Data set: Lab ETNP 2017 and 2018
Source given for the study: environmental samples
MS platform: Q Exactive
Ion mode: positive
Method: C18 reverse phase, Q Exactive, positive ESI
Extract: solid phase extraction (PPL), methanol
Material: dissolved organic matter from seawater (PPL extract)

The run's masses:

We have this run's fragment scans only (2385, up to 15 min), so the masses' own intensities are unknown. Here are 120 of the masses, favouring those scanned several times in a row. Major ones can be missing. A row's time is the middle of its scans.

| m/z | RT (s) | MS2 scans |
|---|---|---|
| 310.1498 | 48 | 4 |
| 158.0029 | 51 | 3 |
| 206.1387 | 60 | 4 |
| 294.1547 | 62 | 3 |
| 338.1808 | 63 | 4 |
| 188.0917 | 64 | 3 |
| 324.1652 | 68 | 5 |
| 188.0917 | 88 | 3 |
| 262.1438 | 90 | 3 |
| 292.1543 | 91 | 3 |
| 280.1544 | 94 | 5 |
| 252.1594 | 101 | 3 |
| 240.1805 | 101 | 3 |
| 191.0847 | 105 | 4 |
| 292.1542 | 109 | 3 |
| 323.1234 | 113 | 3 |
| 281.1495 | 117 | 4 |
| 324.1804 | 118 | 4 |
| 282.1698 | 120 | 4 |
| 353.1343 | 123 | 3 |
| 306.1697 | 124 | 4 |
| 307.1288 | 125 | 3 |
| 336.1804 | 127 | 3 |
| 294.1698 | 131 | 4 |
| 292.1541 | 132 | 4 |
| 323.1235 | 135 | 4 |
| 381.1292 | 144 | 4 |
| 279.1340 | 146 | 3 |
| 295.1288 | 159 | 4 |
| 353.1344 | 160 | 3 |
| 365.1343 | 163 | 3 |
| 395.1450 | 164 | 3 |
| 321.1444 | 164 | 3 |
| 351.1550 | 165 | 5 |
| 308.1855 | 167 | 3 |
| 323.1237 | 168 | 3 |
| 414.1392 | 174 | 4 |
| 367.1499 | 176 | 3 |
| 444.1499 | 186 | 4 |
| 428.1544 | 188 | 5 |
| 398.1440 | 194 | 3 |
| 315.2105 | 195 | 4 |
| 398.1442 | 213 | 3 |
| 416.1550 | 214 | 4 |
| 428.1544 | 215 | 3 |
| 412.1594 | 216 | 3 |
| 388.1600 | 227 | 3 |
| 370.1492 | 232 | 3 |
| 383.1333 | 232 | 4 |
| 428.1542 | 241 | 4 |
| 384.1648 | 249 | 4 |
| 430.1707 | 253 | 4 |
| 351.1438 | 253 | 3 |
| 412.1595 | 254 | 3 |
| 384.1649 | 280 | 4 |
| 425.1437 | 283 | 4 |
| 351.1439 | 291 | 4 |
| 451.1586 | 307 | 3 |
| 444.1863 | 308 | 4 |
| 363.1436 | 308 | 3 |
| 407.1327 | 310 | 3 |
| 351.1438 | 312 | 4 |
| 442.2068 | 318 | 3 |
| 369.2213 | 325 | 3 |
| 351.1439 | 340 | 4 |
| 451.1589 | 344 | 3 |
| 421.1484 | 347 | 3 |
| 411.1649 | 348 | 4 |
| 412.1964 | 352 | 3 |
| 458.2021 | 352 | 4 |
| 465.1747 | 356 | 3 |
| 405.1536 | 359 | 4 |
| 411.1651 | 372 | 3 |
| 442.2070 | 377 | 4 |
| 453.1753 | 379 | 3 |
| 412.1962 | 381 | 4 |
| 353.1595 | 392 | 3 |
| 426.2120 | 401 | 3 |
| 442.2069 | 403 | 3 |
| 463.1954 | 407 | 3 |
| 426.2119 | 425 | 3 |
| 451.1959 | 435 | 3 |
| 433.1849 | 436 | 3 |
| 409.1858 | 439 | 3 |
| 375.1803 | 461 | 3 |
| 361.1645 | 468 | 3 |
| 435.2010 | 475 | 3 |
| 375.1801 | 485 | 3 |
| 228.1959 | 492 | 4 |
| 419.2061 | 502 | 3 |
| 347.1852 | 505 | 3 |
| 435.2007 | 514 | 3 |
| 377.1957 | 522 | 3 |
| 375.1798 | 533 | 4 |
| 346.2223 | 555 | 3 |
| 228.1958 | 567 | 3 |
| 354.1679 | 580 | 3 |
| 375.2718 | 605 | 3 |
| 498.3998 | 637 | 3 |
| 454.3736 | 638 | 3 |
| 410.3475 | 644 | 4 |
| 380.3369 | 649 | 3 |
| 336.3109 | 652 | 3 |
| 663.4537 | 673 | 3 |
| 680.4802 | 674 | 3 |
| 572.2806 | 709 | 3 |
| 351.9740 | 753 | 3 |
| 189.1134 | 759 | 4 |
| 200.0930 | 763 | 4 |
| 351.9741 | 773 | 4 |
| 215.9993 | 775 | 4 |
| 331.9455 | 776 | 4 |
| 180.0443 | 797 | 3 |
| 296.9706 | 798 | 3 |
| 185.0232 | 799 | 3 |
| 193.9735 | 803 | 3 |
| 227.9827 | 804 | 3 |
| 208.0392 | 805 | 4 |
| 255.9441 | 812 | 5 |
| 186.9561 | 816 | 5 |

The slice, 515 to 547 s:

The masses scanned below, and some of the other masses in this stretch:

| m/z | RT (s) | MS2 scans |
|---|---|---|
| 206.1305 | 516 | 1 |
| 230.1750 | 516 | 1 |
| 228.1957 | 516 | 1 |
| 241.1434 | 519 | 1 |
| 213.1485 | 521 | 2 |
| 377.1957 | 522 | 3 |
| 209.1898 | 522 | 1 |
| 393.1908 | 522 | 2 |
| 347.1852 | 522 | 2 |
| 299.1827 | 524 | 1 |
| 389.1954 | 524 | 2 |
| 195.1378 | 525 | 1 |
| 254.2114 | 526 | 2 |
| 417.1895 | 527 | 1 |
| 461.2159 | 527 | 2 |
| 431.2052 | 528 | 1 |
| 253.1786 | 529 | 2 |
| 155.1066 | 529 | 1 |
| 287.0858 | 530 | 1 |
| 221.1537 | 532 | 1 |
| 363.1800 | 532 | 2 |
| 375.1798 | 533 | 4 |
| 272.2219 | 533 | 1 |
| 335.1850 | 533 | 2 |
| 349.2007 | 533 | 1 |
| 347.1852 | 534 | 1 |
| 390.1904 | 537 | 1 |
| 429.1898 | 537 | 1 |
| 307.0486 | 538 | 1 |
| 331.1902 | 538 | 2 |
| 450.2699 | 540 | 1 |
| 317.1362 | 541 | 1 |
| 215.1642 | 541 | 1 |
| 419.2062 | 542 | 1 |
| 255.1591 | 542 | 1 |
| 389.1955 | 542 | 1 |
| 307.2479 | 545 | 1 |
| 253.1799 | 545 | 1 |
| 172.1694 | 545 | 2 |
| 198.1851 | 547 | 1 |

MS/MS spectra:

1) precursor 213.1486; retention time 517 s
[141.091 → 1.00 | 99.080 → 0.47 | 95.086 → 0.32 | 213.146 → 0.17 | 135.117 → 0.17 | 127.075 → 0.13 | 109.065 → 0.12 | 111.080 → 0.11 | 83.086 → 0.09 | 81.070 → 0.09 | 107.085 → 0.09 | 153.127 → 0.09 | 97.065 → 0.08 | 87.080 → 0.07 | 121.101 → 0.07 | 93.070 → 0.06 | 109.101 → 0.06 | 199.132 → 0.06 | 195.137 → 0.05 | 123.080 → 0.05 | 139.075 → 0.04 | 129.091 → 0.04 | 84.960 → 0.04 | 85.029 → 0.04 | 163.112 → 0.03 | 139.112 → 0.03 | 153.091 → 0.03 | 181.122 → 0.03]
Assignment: Composition C12H21O3+; not identified further.
Peak assignments:
  m/z 81.070 C6H9+
  m/z 83.086 C6H11+
  m/z 87.080 C5H11O+
  m/z 93.070 C7H9+
  m/z 95.086 C7H11+
  m/z 97.065 C6H9O+
  m/z 99.080 C6H11O+
  m/z 107.085 C8H11+
  m/z 109.065 C7H9O+
  m/z 109.101 C8H13+
  m/z 111.080 C7H11O+
  m/z 121.101 C9H13+
  m/z 123.080 C8H11O+
  m/z 127.075 C7H11O2+
  m/z 135.117 C10H15+
  m/z 139.075 C8H11O2+
  m/z 141.091 C8H13O2+
  m/z 153.127 C10H17O+
  m/z 195.137 C12H19O2+
  m/z 199.132 C11H19O3+
  m/z 213.146 C12H21O3+ precursor

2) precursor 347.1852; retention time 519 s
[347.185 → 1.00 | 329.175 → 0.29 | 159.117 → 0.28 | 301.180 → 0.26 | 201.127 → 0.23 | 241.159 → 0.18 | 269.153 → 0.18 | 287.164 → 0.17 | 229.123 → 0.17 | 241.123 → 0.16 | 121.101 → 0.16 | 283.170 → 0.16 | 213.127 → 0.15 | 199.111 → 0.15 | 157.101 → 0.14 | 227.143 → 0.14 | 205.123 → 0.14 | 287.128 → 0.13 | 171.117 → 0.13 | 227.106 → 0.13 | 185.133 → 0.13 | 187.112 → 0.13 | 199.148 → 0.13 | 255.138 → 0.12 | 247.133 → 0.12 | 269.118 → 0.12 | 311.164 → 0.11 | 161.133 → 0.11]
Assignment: Composition C20H27O5+; not identified further.
Peak assignments:
  m/z 121.101 C9H13+
  m/z 157.101 C12H13+
  m/z 159.117 C12H15+
  m/z 161.133 C12H17+
  m/z 171.117 C13H15+
  m/z 185.133 C14H17+
  m/z 187.112 C13H15O+
  m/z 199.111 C14H15O+
  m/z 199.148 C15H19+
  m/z 201.127 C14H17O+
  m/z 205.123 C13H17O2+
  m/z 213.127 C15H17O+
  m/z 227.106 C15H15O2+
  m/z 227.143 C16H19O+
  m/z 229.123 C15H17O2+
  m/z 241.123 C16H17O2+
  m/z 241.159 C17H21O+
  m/z 247.133 C15H19O3+
  m/z 255.138 C17H19O2+
  m/z 269.153 C18H21O2+
  m/z 283.170 C19H23O2+
  m/z 287.128 C17H19O4+
  m/z 287.164 C18H23O3+
  m/z 301.180 C19H25O3+
  m/z 311.164 C20H23O3+
  m/z 329.175 C20H25O4+
  m/z 347.185 C20H27O5+ precursor

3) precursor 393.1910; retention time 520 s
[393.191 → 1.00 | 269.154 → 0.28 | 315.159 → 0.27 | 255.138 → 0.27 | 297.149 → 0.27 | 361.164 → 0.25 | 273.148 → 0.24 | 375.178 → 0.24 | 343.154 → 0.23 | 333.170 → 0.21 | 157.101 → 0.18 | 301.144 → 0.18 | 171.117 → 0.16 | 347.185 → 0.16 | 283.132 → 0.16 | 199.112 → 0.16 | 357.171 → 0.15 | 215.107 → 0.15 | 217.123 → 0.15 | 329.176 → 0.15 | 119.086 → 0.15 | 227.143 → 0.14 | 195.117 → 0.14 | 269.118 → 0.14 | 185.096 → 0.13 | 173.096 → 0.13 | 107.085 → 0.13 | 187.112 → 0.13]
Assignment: C21H29O7+; most likely C21H28O7 as [M+H]+. No structure assigned.
Peak assignments:
  m/z 107.085 C8H11+
  m/z 119.086 C9H11+
  m/z 157.101 C12H13+
  m/z 171.117 C13H15+
  m/z 173.096 C12H13O+
  m/z 185.096 C13H13O+
  m/z 187.112 C13H15O+
  m/z 195.117 C15H15+
  m/z 199.112 C14H15O+
  m/z 215.107 C14H15O2+
  m/z 227.143 C16H19O+
  m/z 255.138 C17H19O2+
  m/z 269.154 C18H21O2+
  m/z 273.148 C17H21O3+
  m/z 283.132 C18H19O3+
  m/z 297.149 C19H21O3+
  m/z 301.144 C18H21O4+
  m/z 315.159 C19H23O4+
  m/z 329.176 C20H25O4+
  m/z 333.170 C19H25O5+
  m/z 343.154 C20H23O5+
  m/z 347.185 C20H27O5+
  m/z 357.171 C21H25O5+
  m/z 361.164 C20H25O6+
  m/z 393.191 C21H29O7+ precursor

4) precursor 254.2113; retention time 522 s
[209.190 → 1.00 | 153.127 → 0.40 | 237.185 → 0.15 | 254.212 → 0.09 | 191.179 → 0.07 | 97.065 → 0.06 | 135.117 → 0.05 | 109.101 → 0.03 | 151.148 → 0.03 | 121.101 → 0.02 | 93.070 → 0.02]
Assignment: Composition C15H28NO2+; not identified further.
Peak assignments:
  m/z 97.065 C6H9O+
  m/z 135.117 C10H15+
  m/z 153.127 C10H17O+
  m/z 191.179 C14H23+
  m/z 209.190 C14H25O+
  m/z 237.185 C15H25O2+
  m/z 254.212 C15H28NO2+ precursor

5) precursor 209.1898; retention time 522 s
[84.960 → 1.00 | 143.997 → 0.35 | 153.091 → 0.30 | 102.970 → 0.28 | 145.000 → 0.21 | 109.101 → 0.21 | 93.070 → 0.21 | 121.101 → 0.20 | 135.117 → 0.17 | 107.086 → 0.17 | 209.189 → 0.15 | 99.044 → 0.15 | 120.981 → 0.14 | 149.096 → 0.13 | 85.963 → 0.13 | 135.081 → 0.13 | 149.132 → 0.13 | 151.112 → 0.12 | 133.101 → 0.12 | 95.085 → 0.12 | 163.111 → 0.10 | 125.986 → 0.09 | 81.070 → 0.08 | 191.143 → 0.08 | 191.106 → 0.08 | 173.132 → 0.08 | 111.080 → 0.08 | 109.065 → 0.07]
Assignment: Ion formula probably C14H25O+.

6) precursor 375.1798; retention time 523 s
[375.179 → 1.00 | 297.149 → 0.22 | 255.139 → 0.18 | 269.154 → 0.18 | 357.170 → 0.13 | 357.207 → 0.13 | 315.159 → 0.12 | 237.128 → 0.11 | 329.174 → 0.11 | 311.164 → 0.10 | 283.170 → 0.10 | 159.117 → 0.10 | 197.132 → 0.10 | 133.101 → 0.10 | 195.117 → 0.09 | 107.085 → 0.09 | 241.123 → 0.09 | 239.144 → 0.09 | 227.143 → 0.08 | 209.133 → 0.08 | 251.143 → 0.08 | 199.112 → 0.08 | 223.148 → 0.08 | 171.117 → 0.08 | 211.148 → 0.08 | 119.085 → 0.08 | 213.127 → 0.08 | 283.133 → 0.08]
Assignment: Composition C21H27O6+; not identified further.
Peak assignments:
  m/z 107.085 C8H11+
  m/z 119.085 C9H11+
  m/z 133.101 C10H13+
  m/z 159.117 C12H15+
  m/z 171.117 C13H15+
  m/z 195.117 C15H15+
  m/z 197.132 C15H17+
  m/z 199.112 C14H15O+
  m/z 209.133 C16H17+
  m/z 211.148 C16H19+
  m/z 213.127 C15H17O+
  m/z 223.148 C17H19+
  m/z 227.143 C16H19O+
  m/z 237.128 C17H17O+
  m/z 241.123 C16H17O2+
  m/z 251.143 C18H19O+
  m/z 269.154 C18H21O2+
  m/z 283.133 C18H19O3+
  m/z 283.170 C19H23O2+
  m/z 297.149 C19H21O3+
  m/z 311.164 C20H23O3+
  m/z 315.159 C19H23O4+
  m/z 329.174 C20H25O4+
  m/z 357.170 C21H25O5+
  m/z 375.179 C21H27O6+ precursor

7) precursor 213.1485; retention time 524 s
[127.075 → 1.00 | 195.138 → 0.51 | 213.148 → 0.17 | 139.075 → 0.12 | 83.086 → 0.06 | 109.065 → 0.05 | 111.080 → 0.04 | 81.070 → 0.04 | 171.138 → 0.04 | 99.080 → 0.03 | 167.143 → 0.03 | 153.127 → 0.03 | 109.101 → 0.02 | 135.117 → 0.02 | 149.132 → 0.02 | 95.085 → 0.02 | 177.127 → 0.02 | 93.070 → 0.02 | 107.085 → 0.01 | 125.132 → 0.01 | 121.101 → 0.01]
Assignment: Composition C12H21O3+; not identified further.
Peak assignments:
  m/z 83.086 C6H11+
  m/z 109.065 C7H9O+
  m/z 127.075 C7H11O2+
  m/z 139.075 C8H11O2+
  m/z 195.138 C12H19O2+
  m/z 213.148 C12H21O3+ precursor

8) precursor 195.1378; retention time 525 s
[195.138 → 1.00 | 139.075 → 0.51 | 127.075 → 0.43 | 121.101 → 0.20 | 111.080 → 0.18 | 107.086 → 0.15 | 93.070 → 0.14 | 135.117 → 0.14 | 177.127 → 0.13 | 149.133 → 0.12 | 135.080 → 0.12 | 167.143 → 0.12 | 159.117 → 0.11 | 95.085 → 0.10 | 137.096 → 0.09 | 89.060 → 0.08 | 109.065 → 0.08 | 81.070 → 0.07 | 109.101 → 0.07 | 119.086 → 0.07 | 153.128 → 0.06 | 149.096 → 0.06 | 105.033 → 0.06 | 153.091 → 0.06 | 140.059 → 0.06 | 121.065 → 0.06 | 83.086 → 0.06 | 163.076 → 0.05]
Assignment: Composition C12H19O2+; not identified further.
Peak assignments:
  m/z 81.070 C6H9+
  m/z 83.086 C6H11+
  m/z 93.070 C7H9+
  m/z 95.085 C7H11+
  m/z 105.033 C7H5O+
  m/z 107.086 C8H11+
  m/z 109.065 C7H9O+
  m/z 109.101 C8H13+
  m/z 111.080 C7H11O+
  m/z 119.086 C9H11+
  m/z 121.065 C8H9O+
  m/z 121.101 C9H13+
  m/z 127.075 C7H11O2+
  m/z 135.080 C9H11O+
  m/z 135.117 C10H15+
  m/z 137.096 C9H13O+
  m/z 139.075 C8H11O2+
  m/z 149.096 C10H13O+
  m/z 149.133 C11H17+
  m/z 153.091 C9H13O2+
  m/z 153.128 C10H17O+
  m/z 159.117 C12H15+
  m/z 167.143 C11H19O+
  m/z 177.127 C12H17O+
  m/z 195.138 C12H19O2+ precursor

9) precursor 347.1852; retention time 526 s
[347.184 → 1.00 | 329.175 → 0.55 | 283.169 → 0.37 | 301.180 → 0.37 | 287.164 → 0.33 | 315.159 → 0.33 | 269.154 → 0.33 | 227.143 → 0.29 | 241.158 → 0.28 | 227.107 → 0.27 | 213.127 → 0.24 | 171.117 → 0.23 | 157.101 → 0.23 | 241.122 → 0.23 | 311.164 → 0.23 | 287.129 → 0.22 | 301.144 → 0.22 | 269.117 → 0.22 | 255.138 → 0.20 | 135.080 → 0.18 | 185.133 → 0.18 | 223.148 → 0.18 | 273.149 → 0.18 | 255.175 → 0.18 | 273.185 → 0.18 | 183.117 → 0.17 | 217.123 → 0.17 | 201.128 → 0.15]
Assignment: Composition C20H27O5+; not identified further.
Peak assignments:
  m/z 135.080 C9H11O+
  m/z 157.101 C12H13+
  m/z 171.117 C13H15+
  m/z 183.117 C14H15+
  m/z 185.133 C14H17+
  m/z 201.128 C14H17O+
  m/z 213.127 C15H17O+
  m/z 217.123 C14H17O2+
  m/z 223.148 C17H19+
  m/z 227.107 C15H15O2+
  m/z 227.143 C16H19O+
  m/z 241.122 C16H17O2+
  m/z 241.158 C17H21O+
  m/z 255.138 C17H19O2+
  m/z 255.175 C18H23O+
  m/z 269.117 C17H17O3+
  m/z 269.154 C18H21O2+
  m/z 273.149 C17H21O3+
  m/z 273.185 C18H25O2+
  m/z 283.169 C19H23O2+
  m/z 287.129 C17H19O4+
  m/z 287.164 C18H23O3+
  m/z 301.144 C18H21O4+
  m/z 301.180 C19H25O3+
  m/z 311.164 C20H23O3+
  m/z 315.159 C19H23O4+
  m/z 329.175 C20H25O4+
  m/z 347.184 C20H27O5+ precursor

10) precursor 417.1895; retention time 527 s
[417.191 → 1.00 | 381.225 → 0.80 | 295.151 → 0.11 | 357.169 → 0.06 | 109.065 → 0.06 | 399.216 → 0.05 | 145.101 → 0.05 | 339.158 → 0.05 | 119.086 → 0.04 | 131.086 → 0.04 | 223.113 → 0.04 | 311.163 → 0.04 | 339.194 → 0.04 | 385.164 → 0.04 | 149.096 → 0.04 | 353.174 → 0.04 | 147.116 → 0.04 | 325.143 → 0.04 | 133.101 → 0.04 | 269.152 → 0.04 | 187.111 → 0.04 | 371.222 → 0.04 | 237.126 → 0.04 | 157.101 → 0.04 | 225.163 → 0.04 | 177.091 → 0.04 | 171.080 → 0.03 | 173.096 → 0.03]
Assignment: Ion formula probably C23H29O7+. This scan alone may not settle the call.

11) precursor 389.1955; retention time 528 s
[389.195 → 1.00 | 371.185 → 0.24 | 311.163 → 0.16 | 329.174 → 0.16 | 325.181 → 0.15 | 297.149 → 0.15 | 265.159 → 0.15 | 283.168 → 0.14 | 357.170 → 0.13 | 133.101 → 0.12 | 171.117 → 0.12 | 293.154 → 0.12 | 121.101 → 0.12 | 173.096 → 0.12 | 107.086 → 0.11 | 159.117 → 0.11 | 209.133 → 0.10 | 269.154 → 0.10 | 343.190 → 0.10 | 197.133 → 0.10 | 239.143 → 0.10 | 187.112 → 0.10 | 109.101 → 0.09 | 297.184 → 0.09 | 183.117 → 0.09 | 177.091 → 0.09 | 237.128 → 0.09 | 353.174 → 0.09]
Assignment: Composition C22H29O6+; not identified further.
Peak assignments:
  m/z 107.086 C8H11+
  m/z 109.101 C8H13+
  m/z 121.101 C9H13+
  m/z 133.101 C10H13+
  m/z 159.117 C12H15+
  m/z 171.117 C13H15+
  m/z 173.096 C12H13O+
  m/z 177.091 C11H13O2+
  m/z 183.117 C14H15+
  m/z 187.112 C13H15O+
  m/z 197.133 C15H17+
  m/z 209.133 C16H17+
  m/z 237.128 C17H17O+
  m/z 239.143 C17H19O+
  m/z 265.159 C19H21O+
  m/z 269.154 C18H21O2+
  m/z 293.154 C20H21O2+
  m/z 297.149 C19H21O3+
  m/z 311.163 C20H23O3+
  m/z 325.181 C21H25O3+
  m/z 329.174 C20H25O4+
  m/z 343.190 C21H27O4+
  m/z 353.174 C22H25O4+
  m/z 357.170 C21H25O5+
  m/z 371.185 C22H27O5+
  m/z 389.195 C22H29O6+ precursor

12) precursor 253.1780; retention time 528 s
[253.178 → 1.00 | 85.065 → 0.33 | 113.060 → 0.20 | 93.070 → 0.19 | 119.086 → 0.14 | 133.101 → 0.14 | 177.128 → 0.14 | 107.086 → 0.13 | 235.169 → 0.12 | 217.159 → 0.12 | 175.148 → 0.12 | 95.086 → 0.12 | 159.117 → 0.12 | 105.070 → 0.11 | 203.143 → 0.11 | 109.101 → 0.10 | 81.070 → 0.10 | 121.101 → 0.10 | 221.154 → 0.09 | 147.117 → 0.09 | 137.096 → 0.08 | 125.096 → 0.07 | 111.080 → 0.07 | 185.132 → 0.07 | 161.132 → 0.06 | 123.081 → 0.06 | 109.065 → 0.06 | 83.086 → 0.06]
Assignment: By mass alone: 161.132 C12H17+, 147.117 C11H15+, 137.096 C9H13O+, 133.101 C10H13+, 125.096 C8H13O+, 123.081 C8H11O+, 121.101 C9H13+, 119.086 C9H11+, 113.060 C6H9O2+, 111.080 C7H11O+, 109.101 C8H13+, 109.065 C7H9O+, 107.086 C8H11+, 105.070 C8H9+, 95.086 C7H11+, 93.070 C7H9+, 85.065 C5H9O+, 83.086 C6H11+, 81.070 C6H9+.

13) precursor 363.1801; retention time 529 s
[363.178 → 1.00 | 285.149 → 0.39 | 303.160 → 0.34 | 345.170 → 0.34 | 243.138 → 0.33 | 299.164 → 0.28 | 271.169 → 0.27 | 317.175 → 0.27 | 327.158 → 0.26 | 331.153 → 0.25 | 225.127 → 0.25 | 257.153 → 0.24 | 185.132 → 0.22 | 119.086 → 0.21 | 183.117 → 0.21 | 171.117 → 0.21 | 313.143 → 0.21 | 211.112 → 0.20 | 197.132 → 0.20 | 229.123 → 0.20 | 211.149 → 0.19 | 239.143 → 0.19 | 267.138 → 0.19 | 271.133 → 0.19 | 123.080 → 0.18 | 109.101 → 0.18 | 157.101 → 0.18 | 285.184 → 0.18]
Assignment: C20H27O6+; most likely C20H26O6 as [M+H]+. No structure assigned.
Peak assignments:
  m/z 109.101 C8H13+
  m/z 119.086 C9H11+
  m/z 123.080 C8H11O+
  m/z 157.101 C12H13+
  m/z 171.117 C13H15+
  m/z 183.117 C14H15+
  m/z 185.132 C14H17+
  m/z 197.132 C15H17+
  m/z 211.112 C15H15O+
  m/z 211.149 C16H19+
  m/z 225.127 C16H17O+
  m/z 229.123 C15H17O2+
  m/z 239.143 C17H19O+
  m/z 243.138 C16H19O2+
  m/z 267.138 C18H19O2+
  m/z 271.133 C17H19O3+
  m/z 271.169 C18H23O2+
  m/z 285.149 C18H21O3+
  m/z 285.184 C19H25O2+
  m/z 299.164 C19H23O3+
  m/z 303.160 C18H23O4+
  m/z 313.143 C19H21O4+
  m/z 317.175 C19H25O4+
  m/z 331.153 C19H23O5+
  m/z 345.170 C20H25O5+
  m/z 363.178 C20H27O6+ precursor

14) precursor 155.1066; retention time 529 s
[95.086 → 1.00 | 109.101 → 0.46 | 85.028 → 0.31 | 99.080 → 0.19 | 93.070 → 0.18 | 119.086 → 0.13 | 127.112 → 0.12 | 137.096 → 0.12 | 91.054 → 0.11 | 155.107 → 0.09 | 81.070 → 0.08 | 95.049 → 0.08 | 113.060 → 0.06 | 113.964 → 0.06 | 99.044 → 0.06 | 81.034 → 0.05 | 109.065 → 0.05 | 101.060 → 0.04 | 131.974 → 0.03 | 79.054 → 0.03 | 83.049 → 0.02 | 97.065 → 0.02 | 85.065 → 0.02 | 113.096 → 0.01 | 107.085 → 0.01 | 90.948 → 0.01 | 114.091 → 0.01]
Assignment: C9H15O2+; most likely C9H14O2 as [M+H]+. No structure assigned.
Possible structures for C9H14O2 [M+H]+ (probability):
  5-pent-1-enyloxolan-2-one, CCCC=CC1CCC(=O)O1 (0.14)
  5-(3-methylbut-1-enyl)oxolan-2-one, CC(C)C=CC1CCC(=O)O1 (0.04)
  not listed (0.82)
Peak assignments:
  m/z 81.034 C5H5O+
  m/z 81.070 C6H9+
  m/z 85.028 C4H5O2+
  m/z 91.054 C7H7+
  m/z 93.070 C7H9+
  m/z 95.049 C6H7O+
  m/z 95.086 C7H11+
  m/z 99.044 C5H7O2+
  m/z 99.080 C6H11O+
  m/z 109.065 C7H9O+
  m/z 109.101 C8H13+
  m/z 113.060 C6H9O2+
  m/z 119.086 C9H11+
  m/z 127.112 C8H15O+
  m/z 137.096 C9H13O+
  m/z 155.107 C9H15O2+ precursor

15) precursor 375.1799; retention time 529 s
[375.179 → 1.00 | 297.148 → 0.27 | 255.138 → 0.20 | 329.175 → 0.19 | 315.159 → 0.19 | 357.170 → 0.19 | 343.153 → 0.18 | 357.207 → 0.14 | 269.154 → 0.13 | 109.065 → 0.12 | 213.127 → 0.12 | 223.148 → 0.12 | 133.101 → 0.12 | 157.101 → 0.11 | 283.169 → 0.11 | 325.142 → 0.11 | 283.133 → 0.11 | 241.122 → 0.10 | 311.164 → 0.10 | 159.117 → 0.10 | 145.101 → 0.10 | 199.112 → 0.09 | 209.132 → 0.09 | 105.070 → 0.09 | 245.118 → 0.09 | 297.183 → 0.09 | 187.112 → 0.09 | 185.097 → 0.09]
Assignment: Composition C21H27O6+; not identified further.
Peak assignments:
  m/z 105.070 C8H9+
  m/z 109.065 C7H9O+
  m/z 133.101 C10H13+
  m/z 145.101 C11H13+
  m/z 157.101 C12H13+
  m/z 159.117 C12H15+
  m/z 185.097 C13H13O+
  m/z 187.112 C13H15O+
  m/z 199.112 C14H15O+
  m/z 209.132 C16H17+
  m/z 213.127 C15H17O+
  m/z 223.148 C17H19+
  m/z 241.122 C16H17O2+
  m/z 245.118 C15H17O3+
  m/z 255.138 C17H19O2+
  m/z 269.154 C18H21O2+
  m/z 283.133 C18H19O3+
  m/z 283.169 C19H23O2+
  m/z 297.148 C19H21O3+
  m/z 311.164 C20H23O3+
  m/z 315.159 C19H23O4+
  m/z 329.175 C20H25O4+
  m/z 343.153 C20H23O5+
  m/z 357.170 C21H25O5+
  m/z 375.179 C21H27O6+ precursor

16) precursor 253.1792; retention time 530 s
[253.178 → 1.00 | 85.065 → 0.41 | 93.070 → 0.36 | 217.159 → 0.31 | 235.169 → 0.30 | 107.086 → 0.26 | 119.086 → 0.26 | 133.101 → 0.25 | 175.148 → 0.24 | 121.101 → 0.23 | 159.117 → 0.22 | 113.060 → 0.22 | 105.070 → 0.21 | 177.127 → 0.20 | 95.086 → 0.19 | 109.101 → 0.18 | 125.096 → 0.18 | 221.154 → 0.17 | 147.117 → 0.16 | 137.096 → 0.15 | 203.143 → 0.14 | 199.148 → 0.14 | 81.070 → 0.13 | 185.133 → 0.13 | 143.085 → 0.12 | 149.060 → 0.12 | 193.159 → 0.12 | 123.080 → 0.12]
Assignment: Best formula C15H24O3 as [M+H]+; not identified further.
Peak assignments:
  m/z 81.070 C6H9+
  m/z 85.065 C5H9O+
  m/z 93.070 C7H9+
  m/z 95.086 C7H11+
  m/z 105.070 C8H9+
  m/z 107.086 C8H11+
  m/z 109.101 C8H13+
  m/z 113.060 C6H9O2+
  m/z 119.086 C9H11+
  m/z 121.101 C9H13+
  m/z 123.080 C8H11O+
  m/z 125.096 C8H13O+
  m/z 133.101 C10H13+
  m/z 137.096 C9H13O+
  m/z 147.117 C11H15+
  m/z 159.117 C12H15+
  m/z 175.148 C13H19+
  m/z 177.127 C12H17O+
  m/z 185.133 C14H17+
  m/z 193.159 C13H21O+
  m/z 199.148 C15H19+
  m/z 203.143 C14H19O+
  m/z 217.159 C15H21O+
  m/z 221.154 C14H21O2+
  m/z 235.169 C15H23O2+
  m/z 253.178 C15H25O3+ precursor

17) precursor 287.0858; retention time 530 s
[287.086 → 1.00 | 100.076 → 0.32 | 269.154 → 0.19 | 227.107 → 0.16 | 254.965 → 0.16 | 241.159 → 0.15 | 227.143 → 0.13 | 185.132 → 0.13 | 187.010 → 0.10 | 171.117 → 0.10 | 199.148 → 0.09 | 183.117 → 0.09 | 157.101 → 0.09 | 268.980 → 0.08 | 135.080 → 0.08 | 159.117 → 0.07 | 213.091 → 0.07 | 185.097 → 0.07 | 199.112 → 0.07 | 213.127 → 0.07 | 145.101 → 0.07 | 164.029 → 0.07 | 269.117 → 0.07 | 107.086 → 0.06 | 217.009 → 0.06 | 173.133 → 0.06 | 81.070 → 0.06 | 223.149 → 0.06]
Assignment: By mass alone: 171.117 C13H15+, 157.101 C12H13+, 145.101 C11H13+, 135.080 C9H11O+, 107.086 C8H11+, 100.076 C5H10NO+, 81.070 C6H9+.

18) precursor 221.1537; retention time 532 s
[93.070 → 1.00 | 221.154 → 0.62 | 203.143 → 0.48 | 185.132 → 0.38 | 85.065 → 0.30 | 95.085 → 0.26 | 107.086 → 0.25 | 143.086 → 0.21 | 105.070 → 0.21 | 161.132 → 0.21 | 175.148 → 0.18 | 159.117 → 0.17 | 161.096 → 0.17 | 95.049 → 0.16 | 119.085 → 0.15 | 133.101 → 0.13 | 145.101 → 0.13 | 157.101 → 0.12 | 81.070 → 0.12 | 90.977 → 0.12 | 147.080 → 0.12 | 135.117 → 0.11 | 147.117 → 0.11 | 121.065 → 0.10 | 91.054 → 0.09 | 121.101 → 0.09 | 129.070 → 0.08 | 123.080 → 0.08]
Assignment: Composition C14H21O2+; not identified further.
Peak assignments:
  m/z 81.070 C6H9+
  m/z 85.065 C5H9O+
  m/z 91.054 C7H7+
  m/z 93.070 C7H9+
  m/z 95.049 C6H7O+
  m/z 95.085 C7H11+
  m/z 105.070 C8H9+
  m/z 107.086 C8H11+
  m/z 119.085 C9H11+
  m/z 121.065 C8H9O+
  m/z 121.101 C9H13+
  m/z 123.080 C8H11O+
  m/z 133.101 C10H13+
  m/z 135.117 C10H15+
  m/z 143.086 C11H11+
  m/z 145.101 C11H13+
  m/z 147.080 C10H11O+
  m/z 147.117 C11H15+
  m/z 157.101 C12H13+
  m/z 159.117 C12H15+
  m/z 161.096 C11H13O+
  m/z 161.132 C12H17+
  m/z 175.148 C13H19+
  m/z 185.132 C14H17+
  m/z 203.143 C14H19O+
  m/z 221.154 C14H21O2+ precursor

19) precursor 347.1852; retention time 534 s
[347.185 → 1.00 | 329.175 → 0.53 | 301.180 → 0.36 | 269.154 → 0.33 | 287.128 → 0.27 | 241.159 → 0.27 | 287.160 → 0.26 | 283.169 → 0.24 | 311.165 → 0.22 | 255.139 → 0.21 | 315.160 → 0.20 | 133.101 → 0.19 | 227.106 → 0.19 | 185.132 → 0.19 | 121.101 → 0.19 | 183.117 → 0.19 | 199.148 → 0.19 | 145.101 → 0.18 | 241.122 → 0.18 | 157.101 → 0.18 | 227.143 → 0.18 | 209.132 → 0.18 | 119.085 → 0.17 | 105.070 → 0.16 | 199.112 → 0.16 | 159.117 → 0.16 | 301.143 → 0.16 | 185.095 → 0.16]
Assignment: Composition C20H27O5+; not identified further.
Peak assignments:
  m/z 105.070 C8H9+
  m/z 119.085 C9H11+
  m/z 121.101 C9H13+
  m/z 133.101 C10H13+
  m/z 145.101 C11H13+
  m/z 157.101 C12H13+
  m/z 159.117 C12H15+
  m/z 183.117 C14H15+
  m/z 185.095 C13H13O+
  m/z 185.132 C14H17+
  m/z 199.112 C14H15O+
  m/z 199.148 C15H19+
  m/z 209.132 C16H17+
  m/z 227.106 C15H15O2+
  m/z 227.143 C16H19O+
  m/z 241.122 C16H17O2+
  m/z 241.159 C17H21O+
  m/z 255.139 C17H19O2+
  m/z 269.154 C18H21O2+
  m/z 283.169 C19H23O2+
  m/z 287.128 C17H19O4+
  m/z 301.143 C18H21O4+
  m/z 301.180 C19H25O3+
  m/z 311.165 C20H23O3+
  m/z 315.160 C19H23O4+
  m/z 329.175 C20H25O4+
  m/z 347.185 C20H27O5+ precursor

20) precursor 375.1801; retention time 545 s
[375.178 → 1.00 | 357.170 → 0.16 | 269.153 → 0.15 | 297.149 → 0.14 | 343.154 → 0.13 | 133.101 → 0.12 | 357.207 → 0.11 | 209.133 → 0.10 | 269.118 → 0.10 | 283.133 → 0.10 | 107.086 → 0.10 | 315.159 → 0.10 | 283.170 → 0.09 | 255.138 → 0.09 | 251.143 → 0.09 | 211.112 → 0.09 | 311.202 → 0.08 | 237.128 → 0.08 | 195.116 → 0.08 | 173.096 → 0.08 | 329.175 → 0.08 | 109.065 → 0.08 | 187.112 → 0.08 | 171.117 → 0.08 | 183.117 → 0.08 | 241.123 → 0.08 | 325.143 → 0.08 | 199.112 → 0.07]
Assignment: Composition C21H27O6+; not identified further.
Peak assignments:
  m/z 107.086 C8H11+
  m/z 109.065 C7H9O+
  m/z 133.101 C10H13+
  m/z 171.117 C13H15+
  m/z 173.096 C12H13O+
  m/z 183.117 C14H15+
  m/z 187.112 C13H15O+
  m/z 195.116 C15H15+
  m/z 199.112 C14H15O+
  m/z 209.133 C16H17+
  m/z 211.112 C15H15O+
  m/z 237.128 C17H17O+
  m/z 241.123 C16H17O2+
  m/z 251.143 C18H19O+
  m/z 255.138 C17H19O2+
  m/z 269.118 C17H17O3+
  m/z 283.133 C18H19O3+
  m/z 283.170 C19H23O2+
  m/z 297.149 C19H21O3+
  m/z 315.159 C19H23O4+
  m/z 325.143 C20H21O4+
  m/z 329.175 C20H25O4+
  m/z 343.154 C20H23O5+
  m/z 357.170 C21H25O5+
  m/z 375.178 C21H27O6+ precursor

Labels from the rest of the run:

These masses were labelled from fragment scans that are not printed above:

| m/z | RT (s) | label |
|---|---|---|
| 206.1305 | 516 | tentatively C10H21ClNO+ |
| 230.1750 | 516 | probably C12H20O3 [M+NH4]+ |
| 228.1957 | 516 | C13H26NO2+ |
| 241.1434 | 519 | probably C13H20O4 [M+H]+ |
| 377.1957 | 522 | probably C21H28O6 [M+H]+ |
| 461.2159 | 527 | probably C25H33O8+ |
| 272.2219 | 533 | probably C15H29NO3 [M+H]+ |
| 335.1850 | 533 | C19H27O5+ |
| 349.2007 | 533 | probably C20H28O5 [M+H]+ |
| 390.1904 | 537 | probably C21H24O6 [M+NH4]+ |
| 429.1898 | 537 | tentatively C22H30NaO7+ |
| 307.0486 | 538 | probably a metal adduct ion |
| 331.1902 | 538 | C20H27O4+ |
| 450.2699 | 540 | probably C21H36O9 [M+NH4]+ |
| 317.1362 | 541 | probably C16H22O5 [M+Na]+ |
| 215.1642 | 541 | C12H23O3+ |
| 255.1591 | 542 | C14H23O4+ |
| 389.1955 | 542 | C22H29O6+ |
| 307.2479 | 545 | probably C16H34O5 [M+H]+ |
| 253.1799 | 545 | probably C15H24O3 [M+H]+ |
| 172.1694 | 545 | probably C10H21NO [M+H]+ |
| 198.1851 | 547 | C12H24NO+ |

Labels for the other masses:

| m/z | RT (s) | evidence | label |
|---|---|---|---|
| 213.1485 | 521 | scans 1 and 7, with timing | probably [M+H]+ of the molecule that gives 230.1750 (C12H20O3) |
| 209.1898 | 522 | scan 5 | tentatively C14H25O+ |
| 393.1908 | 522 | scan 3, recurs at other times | probably C21H28O7 [M+H]+ (perhaps background, or a peak's tail) |
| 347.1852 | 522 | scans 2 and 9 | C20H27O5+ |
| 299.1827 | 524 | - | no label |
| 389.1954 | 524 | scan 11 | C22H29O6+ |
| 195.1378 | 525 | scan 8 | C12H19O2+ |
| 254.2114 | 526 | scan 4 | C15H28NO2+ |
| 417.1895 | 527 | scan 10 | tentatively C23H29O7+ |
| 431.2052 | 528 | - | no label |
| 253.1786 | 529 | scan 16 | probably C15H24O3 [M+H]+ |
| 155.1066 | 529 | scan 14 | probably C9H14O2 [M+H]+ |
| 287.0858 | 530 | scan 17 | no label |
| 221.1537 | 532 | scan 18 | C14H21O2+ |
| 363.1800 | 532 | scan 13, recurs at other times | probably C20H26O6 [M+H]+ (perhaps background, or a peak's tail) |
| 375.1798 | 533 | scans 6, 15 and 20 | C21H27O6+ |
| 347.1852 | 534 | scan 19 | C20H27O5+ |
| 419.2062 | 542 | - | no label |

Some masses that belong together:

- At 516 s, 2 masses probably come from one molecule, C12H20O3: 230.1750 [M+NH4]+ and 213.1485 [M+H]+.